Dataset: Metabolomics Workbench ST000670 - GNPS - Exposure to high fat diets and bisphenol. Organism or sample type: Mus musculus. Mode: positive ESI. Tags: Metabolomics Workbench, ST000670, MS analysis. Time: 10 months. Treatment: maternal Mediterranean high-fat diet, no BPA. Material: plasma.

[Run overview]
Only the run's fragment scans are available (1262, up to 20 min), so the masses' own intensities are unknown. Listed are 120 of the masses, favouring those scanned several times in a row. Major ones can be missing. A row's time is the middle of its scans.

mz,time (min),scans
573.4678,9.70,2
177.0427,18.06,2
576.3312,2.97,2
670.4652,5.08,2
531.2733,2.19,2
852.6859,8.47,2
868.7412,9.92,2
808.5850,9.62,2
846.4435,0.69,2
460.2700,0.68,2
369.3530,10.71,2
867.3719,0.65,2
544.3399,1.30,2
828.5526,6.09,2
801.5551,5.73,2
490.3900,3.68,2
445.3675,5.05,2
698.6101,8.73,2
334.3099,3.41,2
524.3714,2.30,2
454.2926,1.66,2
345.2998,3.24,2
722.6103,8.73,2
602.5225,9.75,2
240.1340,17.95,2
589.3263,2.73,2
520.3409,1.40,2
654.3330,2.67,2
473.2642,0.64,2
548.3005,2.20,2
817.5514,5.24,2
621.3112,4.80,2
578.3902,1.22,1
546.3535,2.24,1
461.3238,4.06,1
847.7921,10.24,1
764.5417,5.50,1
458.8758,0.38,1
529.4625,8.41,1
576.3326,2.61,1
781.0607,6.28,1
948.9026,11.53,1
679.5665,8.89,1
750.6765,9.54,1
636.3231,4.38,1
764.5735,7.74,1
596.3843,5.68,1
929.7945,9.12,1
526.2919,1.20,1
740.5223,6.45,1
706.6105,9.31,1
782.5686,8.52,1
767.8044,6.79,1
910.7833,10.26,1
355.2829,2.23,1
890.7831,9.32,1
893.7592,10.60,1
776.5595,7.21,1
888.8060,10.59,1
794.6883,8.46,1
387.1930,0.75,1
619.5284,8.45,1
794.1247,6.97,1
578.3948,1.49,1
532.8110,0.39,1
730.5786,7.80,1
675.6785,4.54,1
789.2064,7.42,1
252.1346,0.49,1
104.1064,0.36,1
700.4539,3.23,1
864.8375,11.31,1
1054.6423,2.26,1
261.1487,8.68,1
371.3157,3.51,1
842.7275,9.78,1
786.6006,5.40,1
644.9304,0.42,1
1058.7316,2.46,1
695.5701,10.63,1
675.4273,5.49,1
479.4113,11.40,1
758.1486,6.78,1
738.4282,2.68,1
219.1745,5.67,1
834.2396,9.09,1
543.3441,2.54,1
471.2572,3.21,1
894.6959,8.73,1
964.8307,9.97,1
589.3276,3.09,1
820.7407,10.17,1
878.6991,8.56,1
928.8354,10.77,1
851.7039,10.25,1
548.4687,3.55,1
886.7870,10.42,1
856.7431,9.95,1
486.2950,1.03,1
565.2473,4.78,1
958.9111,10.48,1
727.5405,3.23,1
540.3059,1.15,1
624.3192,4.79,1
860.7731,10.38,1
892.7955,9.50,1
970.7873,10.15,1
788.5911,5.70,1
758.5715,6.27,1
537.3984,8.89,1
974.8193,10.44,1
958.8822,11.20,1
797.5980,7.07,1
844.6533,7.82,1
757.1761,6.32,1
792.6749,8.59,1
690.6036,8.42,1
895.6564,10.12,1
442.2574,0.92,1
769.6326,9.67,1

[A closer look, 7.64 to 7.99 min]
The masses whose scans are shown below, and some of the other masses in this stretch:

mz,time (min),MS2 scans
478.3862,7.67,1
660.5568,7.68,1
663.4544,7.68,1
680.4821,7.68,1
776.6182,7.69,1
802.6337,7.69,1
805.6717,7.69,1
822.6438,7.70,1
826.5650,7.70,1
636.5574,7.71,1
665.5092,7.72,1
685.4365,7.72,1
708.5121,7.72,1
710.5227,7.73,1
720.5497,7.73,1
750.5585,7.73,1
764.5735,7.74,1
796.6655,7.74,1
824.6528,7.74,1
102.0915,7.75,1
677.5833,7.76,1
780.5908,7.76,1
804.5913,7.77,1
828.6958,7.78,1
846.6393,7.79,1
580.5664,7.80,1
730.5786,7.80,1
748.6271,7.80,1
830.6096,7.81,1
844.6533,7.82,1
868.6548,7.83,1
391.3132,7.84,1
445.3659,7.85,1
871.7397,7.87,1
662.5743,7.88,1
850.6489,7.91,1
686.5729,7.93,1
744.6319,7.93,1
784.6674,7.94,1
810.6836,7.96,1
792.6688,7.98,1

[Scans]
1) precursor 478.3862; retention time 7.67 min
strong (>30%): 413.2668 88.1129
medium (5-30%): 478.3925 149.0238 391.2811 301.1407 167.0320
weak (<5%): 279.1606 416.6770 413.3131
Tentative composition C29H52NO4+. This scan alone may not settle the call. Some main peaks are unassigned, so the spectrum may be mixed.

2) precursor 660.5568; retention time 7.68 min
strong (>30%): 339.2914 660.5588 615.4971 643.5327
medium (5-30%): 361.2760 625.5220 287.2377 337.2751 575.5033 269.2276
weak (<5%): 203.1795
[M+NH4]+ of DG 18:1_20:4, C41H70O5 (rule-based lipid annotation).
Fragment ions: 203.1795 = C15H23+ | 269.2276 = C20H29+ | 287.2377 = C20H31O+ | 337.2751 = C21H37O3+ | 339.2914 = C21H39O3+ | 361.2760 = C23H37O3+ | 575.5033 = C37H67O4+ (loss of C4H7NO) | 615.4971 = C39H67O5+ (loss of C2H7N) | 625.5220 = C41H69O4+ (loss of H2O + NH3) | 643.5327 = C41H71O5+ (loss of NH3) | 660.5588 = C41H74NO5+ (precursor)

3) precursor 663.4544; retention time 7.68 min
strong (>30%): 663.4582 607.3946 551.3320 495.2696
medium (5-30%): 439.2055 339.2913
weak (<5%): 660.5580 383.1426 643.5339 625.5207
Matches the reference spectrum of Tris(2,4-di-tert-butylphenyl)phosphate. Formula C42H63O4P, ion [M+H]+, structure CC(C)(C)c1ccc(OP(=O)(Oc2ccc(C(C)(C)C)cc2C(C)(C)C)Oc2ccc(C(C)(C)C)cc2C(C)(C)C)c(C(C)(C)C)c1. No standard was run, so an isomer is possible.
Fragment ions: 383.1426 = C22H24O4P+ | 439.2055 = C26H32O4P+ | 495.2696 = C30H40O4P+ | 551.3320 = C34H48O4P+ | 607.3946 = C38H56O4P+ (loss of C4H8) | 663.4582 = C42H64O4P+ (precursor)

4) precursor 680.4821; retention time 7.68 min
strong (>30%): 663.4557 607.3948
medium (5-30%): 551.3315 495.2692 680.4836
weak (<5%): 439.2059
Elutes with scan 3, and together they fit one molecule, C42H63O4P, as [M+H]+ there and [M+NH4]+ here. Likely Tris(2,4-di-tert-butylphenyl)phosphate, CC(C)(C)c1ccc(OP(=O)(Oc2ccc(C(C)(C)C)cc2C(C)(C)C)Oc2ccc(C(C)(C)C)cc2C(C)(C)C)c(C(C)(C)C)c1 (C42H63O4P, [M+NH4]+). Likely class: Organic phosphoric acids and derivatives.
Fragment ions: 439.2059 = C26H32O4P+ | 495.2692 = C30H40O4P+ | 551.3315 = C34H48O4P+ | 607.3948 = C38H56O4P+ (loss of C4H11N) | 663.4557 = C42H64O4P+ (loss of NH3) | 680.4836 = C42H67NO4P+ (precursor)
Possible structures for C42H63O4P [M+NH4]+ (probability): 0.73 Tris(2,4-di-tert-butylphenyl)phosphate, CC(C)(C)c1ccc(OP(=O)(Oc2ccc(C(C)(C)C)cc2C(C)(C)C)Oc2ccc(C(C)(C)C)cc2C(C)(C)C)c(C(C)(C)C)c1 | 0.04 tris(3,5-ditert-butylphenyl) phosphate, CC(C)(C)c1cc(OP(=O)(Oc2cc(C(C)(C)C)cc(C(C)(C)C)c2)Oc2cc(C(C)(C)C)cc(C(C)(C)C)c2)cc(C(C)(C)C)c1 | 0.23 something else

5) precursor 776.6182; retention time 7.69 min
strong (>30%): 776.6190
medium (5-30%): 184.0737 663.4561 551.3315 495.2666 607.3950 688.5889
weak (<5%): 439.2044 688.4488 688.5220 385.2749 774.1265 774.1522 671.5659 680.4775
[M+H]+ of PC 35:0, C43H86NO8P (rule-based lipid annotation). Sum composition; the individual chains are not resolved.
Fragment ions: 184.0737 = C5H15NO4P+ | 688.5889 = C43H78NO5+ | 776.6190 = C43H87NO8P+ (precursor)

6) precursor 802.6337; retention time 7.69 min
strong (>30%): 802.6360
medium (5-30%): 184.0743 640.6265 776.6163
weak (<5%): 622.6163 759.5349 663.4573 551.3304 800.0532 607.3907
PC 37:1, C45H88NO8P, [M+H]+; phosphatidylcholine by its class-specific fragments. Only the total of carbons and double bonds is known.
Fragment ions: 184.0743 = C5H15NO4P+ | 622.6163 = C40H80NO3+ | 640.6265 = C40H82NO4+ | 776.6163 = C43H87NO8P+ (loss of C2H2) | 802.6360 = C45H89NO8P+ (precursor)

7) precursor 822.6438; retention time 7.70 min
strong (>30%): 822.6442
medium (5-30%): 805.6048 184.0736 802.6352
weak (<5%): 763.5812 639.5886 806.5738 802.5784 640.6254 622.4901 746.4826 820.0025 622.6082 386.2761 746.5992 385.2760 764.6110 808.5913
ether phosphatidylcholine; PC O-40:5; C48H88NO7P; [M+H]+. Only the total of carbons and double bonds is known.
Fragment ions: 184.0736 = C5H15NO4P+ | 640.6254 = C40H82NO4+ | 822.6442 = C48H89NO7P+ (precursor)

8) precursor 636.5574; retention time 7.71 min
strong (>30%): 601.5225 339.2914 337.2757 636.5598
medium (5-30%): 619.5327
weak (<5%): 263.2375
DG 18:1_18:2, C39H70O5, [M+NH4]+; diacylglycerol by its class-specific fragments.
Fragment ions: 337.2757 = C21H37O3+ | 339.2914 = C21H39O3+ | 601.5225 = C39H69O4+ (loss of H2O + NH3) | 619.5327 = C39H71O5+ (loss of NH3) | 636.5598 = C39H74NO5+ (precursor)

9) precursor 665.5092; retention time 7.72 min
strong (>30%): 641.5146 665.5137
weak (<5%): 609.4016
Comes out with scan 2, and the two masses fit one molecule, C41H70O5, as [M+NH4]+ there and [M+Na]+ here. So this ion is probably C41H70NaO5+.

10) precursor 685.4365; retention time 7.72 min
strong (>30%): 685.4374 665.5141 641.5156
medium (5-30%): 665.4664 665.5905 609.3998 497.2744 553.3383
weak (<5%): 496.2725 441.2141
Comes out with scan 3, and together they fit one molecule, C42H63O4P, as [M+H]+ there and [M+Na]+ here. That would make the ion C42H63NaO4P+.

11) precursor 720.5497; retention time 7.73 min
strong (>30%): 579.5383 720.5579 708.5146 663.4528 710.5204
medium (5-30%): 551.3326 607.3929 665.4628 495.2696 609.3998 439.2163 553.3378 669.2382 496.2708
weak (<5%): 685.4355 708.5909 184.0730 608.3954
The ion is C39H79NO8P+. Some main peaks are unassigned, so the spectrum may be mixed.

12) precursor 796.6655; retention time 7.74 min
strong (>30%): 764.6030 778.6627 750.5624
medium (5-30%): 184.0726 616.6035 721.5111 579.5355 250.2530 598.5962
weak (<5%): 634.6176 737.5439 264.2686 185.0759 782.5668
The ion is C47H90NO8+. This scan alone may not settle the call.

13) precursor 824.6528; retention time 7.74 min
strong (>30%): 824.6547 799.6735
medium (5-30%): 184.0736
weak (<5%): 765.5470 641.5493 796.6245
ether phosphatidylcholine; PC O-40:4; C48H90NO7P; [M+H]+.
Fragment ions: 184.0736 = C5H15NO4P+ | 824.6547 = C48H91NO7P+ (precursor)

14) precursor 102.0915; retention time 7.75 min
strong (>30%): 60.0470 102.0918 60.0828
Tentative composition C5H12NO+.

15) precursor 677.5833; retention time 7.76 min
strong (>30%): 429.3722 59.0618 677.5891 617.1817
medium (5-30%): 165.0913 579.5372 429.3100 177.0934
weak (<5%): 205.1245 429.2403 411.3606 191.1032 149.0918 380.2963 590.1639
The ion is C41H77N2O5+. This ion alone may not settle the call.
Fragment ions: 59.0618 = C2H7N2+ | 165.0913 = C10H13O2+ | 205.1245 = C13H17O2+ | 411.3606 = C24H47N2O3+ | 579.5372 = C37H71O4+ (loss of C4H6N2O) | 677.5891 = C41H77N2O5+ (precursor)

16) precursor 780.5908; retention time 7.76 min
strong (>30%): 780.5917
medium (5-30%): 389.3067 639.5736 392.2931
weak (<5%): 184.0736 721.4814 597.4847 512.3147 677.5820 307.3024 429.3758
The ion is C45H83NO7P+. Likely class: Glycerophospholipids.
Fragment ions: 184.0736 = C5H15NO4P+ | 389.3067 = C25H41O3+ | 512.3147 = C27H47NO6P+ | 639.5736 = C43H75O3+ | 780.5917 = C45H83NO7P+ (precursor)

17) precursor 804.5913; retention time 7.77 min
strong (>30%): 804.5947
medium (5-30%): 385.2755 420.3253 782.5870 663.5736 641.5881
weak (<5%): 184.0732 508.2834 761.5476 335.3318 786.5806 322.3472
The ion is C47H83NO7P+. Likely class: Glycerophospholipids.
Fragment ions: 184.0732 = C5H15NO4P+ | 508.2834 = C27H43NO6P+ | 641.5881 = C43H77O3+ | 663.5736 = C45H75O3+ | 804.5947 = C47H83NO7P+ (precursor)

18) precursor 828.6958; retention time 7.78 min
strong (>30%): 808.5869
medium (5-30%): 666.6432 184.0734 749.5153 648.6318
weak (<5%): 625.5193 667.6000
Tentative composition C48H94NO9+. This scan alone may not settle the call. Some main peaks are unassigned, so the spectrum may be mixed.

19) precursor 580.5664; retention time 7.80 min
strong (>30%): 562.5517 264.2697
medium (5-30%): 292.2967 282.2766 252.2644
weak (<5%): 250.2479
The ion is C37H74NO3+. This scan alone may not settle the call.

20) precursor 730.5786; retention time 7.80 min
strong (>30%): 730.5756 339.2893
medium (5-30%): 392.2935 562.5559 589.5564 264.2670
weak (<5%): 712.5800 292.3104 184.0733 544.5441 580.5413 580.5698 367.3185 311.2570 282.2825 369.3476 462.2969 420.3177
The ion is C41H81NO7P+. Likely class: Glycerophospholipids.
Fragment ions: 184.0733 = C5H15NO4P+ | 311.2570 = C19H35O3+ | 339.2893 = C21H39O3+ | 462.2969 = C23H45NO6P+ | 544.5441 = C37H70NO+ | 562.5559 = C37H72NO2+ | 580.5698 = C37H74NO3+ | 589.5564 = C39H73O3+ | 730.5756 = C41H81NO7P+ (precursor)

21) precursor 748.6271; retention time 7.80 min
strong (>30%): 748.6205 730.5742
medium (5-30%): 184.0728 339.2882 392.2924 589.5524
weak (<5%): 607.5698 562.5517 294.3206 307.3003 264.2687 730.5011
Lipid: PC O-34:0 (C42H86NO7P, [M+H]+). Only the total of carbons and double bonds is known.
Fragment ions: 184.0728 = C5H15NO4P+ | 264.2687 = C18H34N+ | 307.3003 = C21H39O+ | 339.2882 = C21H39O3+ | 392.2924 = C20H43NO4P+ | 607.5698 = C39H75O4+ | 748.6205 = C42H87NO7P+ (precursor)

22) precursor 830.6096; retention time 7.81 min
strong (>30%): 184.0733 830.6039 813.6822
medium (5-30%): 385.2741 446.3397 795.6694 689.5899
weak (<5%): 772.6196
Tentative composition C49H85NO7P+.
Fragment ions: 184.0733 = C5H15NO4P+ | 689.5899 = C47H77O3+ | 830.6039 = C49H85NO7P+ (precursor)

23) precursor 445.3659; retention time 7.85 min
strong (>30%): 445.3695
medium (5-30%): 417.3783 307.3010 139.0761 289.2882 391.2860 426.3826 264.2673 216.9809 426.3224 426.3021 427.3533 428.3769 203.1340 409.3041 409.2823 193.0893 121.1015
Tentative composition C29H49O3+. This scan alone may not settle the call.

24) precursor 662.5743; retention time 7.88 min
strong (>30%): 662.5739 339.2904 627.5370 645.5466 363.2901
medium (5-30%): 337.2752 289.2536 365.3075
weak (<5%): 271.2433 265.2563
Lipid: DG 18:1_20:3 (C41H72O5, [M+NH4]+).
Fragment ions: 271.2433 = C20H31+ | 289.2536 = C20H33O+ | 337.2752 = C21H37O3+ | 339.2904 = C21H39O3+ | 363.2901 = C23H39O3+ | 365.3075 = C23H41O3+ | 627.5370 = C41H71O4+ (loss of H2O + NH3) | 645.5466 = C41H73O5+ (loss of NH3) | 662.5739 = C41H76NO5+ (precursor)

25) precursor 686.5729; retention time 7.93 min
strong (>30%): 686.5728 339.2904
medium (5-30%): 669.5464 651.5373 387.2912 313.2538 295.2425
diacylglycerol; DG 18:1_22:5; C43H72O5; [M+NH4]+. Chain lengths come from the fragments; sn-positions and double-bond positions are open.
Fragment ions: 295.2425 = C22H31+ | 313.2538 = C22H33O+ | 339.2904 = C21H39O3+ | 387.2912 = C25H39O3+ | 651.5373 = C43H71O4+ (loss of H2O + NH3) | 669.5464 = C43H73O5+ (loss of NH3) | 686.5728 = C43H76NO5+ (precursor)

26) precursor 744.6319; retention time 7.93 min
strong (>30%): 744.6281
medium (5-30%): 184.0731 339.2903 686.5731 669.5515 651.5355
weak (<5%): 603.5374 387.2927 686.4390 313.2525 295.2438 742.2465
Tentative composition C43H87NO6P+. This scan alone may not settle the call.
Fragment ions: 184.0731 = C5H15NO4P+ | 295.2438 = C22H31+ | 313.2525 = C22H33O+ | 339.2903 = C21H39O3+ | 744.6281 = C43H87NO6P+ (precursor)

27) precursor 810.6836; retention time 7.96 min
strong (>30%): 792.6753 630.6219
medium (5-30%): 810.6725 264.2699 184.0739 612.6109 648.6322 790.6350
A weak lead: HexCer 42:2;O2, C48H91NO8, [M+H]+.
Fragment ions: 264.2699 = C18H34N+ | 612.6109 = C42H78NO+ | 630.6219 = C42H80NO2+ | 648.6322 = C42H82NO3+ | 792.6753 = C48H90NO7+ (loss of H2O)

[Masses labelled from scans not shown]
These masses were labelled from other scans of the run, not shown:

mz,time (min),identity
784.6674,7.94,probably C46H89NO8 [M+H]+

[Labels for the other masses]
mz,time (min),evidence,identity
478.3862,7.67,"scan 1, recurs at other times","tentatively C29H52NO4+ (the spectrum may be mixed) (perhaps background, or a peak's tail)"
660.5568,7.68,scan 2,"DG 18:1_20:4, C41H70O5 [M+NH4]+"
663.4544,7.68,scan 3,"putatively Tris(2,4-di-tert-butylphenyl)phosphate, C42H63O4P [M+H]+, usually a lab contaminant"
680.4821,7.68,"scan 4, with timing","probably [M+NH4]+ of the molecule that gives 663.4544 (putatively Tris(2,4-di-tert-butylphenyl)phosphate), usually a lab contaminant"
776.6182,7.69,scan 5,"PC 35:0, C43H86NO8P [M+H]+"
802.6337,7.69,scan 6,"PC 37:1, C45H88NO8P [M+H]+"
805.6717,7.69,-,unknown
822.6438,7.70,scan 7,"PC O-40:5, C48H88NO7P [M+H]+"
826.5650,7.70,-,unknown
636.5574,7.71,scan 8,"DG 18:1_18:2, C39H70O5 [M+NH4]+"
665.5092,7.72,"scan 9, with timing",probably [M+Na]+ of the molecule that gives 660.5568 (DG 18:1_20:4)
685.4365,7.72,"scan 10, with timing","probably [M+Na]+ of the molecule that gives 663.4544 (putatively Tris(2,4-di-tert-butylphenyl)phosphate), usually a lab contaminant"
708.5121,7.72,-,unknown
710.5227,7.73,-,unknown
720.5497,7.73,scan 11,probably C39H79NO8P+ (the spectrum may be mixed)
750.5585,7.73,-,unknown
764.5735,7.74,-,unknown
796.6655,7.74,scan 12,probably C47H90NO8+
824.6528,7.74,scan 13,"PC O-40:4, C48H90NO7P [M+H]+"
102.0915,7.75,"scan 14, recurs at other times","tentatively C5H12NO+ (perhaps background, or a peak's tail)"
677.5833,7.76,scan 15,probably C41H77N2O5+
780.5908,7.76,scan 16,C45H83NO7P+
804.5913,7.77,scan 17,C47H83NO7P+
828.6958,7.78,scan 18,tentatively C48H94NO9+ (the spectrum may be mixed)
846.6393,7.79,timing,probably [M+Na]+ of the molecule that gives 824.6528 (PC O-40:4)
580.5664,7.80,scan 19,probably C37H74NO3+
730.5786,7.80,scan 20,C41H81NO7P+
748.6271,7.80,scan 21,"PC O-34:0, C42H86NO7P [M+H]+"
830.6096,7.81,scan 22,tentatively C49H85NO7P+
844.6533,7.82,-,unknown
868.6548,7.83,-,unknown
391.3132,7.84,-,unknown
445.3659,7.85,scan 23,tentatively C29H49O3+
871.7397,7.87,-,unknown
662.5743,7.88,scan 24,"DG 18:1_20:3, C41H72O5 [M+NH4]+"
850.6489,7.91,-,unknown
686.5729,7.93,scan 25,"DG 18:1_22:5, C43H72O5 [M+NH4]+"
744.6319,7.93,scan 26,tentatively C43H87NO6P+
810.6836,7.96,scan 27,"tentatively HexCer 42:2;O2, C48H91NO8 [M+H]+"
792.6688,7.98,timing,probably [M+H-H2O]+ of the molecule that gives 810.6836 (tentatively HexCer 42:2;O2)

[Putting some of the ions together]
- At 7.68 min, 2 masses probably come from one molecule, DG 18:1_20:4 (C41H70O5): 660.5568 [M+NH4]+ and 665.5092 [M+Na]+.
- At 7.68 min, 3 masses probably come from one molecule, putatively Tris(2,4-di-tert-butylphenyl)phosphate (C42H63O4P), usually a lab contaminant: 663.4544 [M+H]+, 685.4365 [M+Na]+ and 680.4821 [M+NH4]+.
- At 7.74 min, 2 masses probably come from one molecule, PC O-40:4 (C48H90NO7P): 824.6528 [M+H]+ and 846.6393 [M+Na]+.
- At 7.96 min, 2 masses probably come from one molecule, tentatively HexCer 42:2;O2 (C48H91NO8): 810.6836 [M+H]+ and 792.6688 [M+H-H2O]+.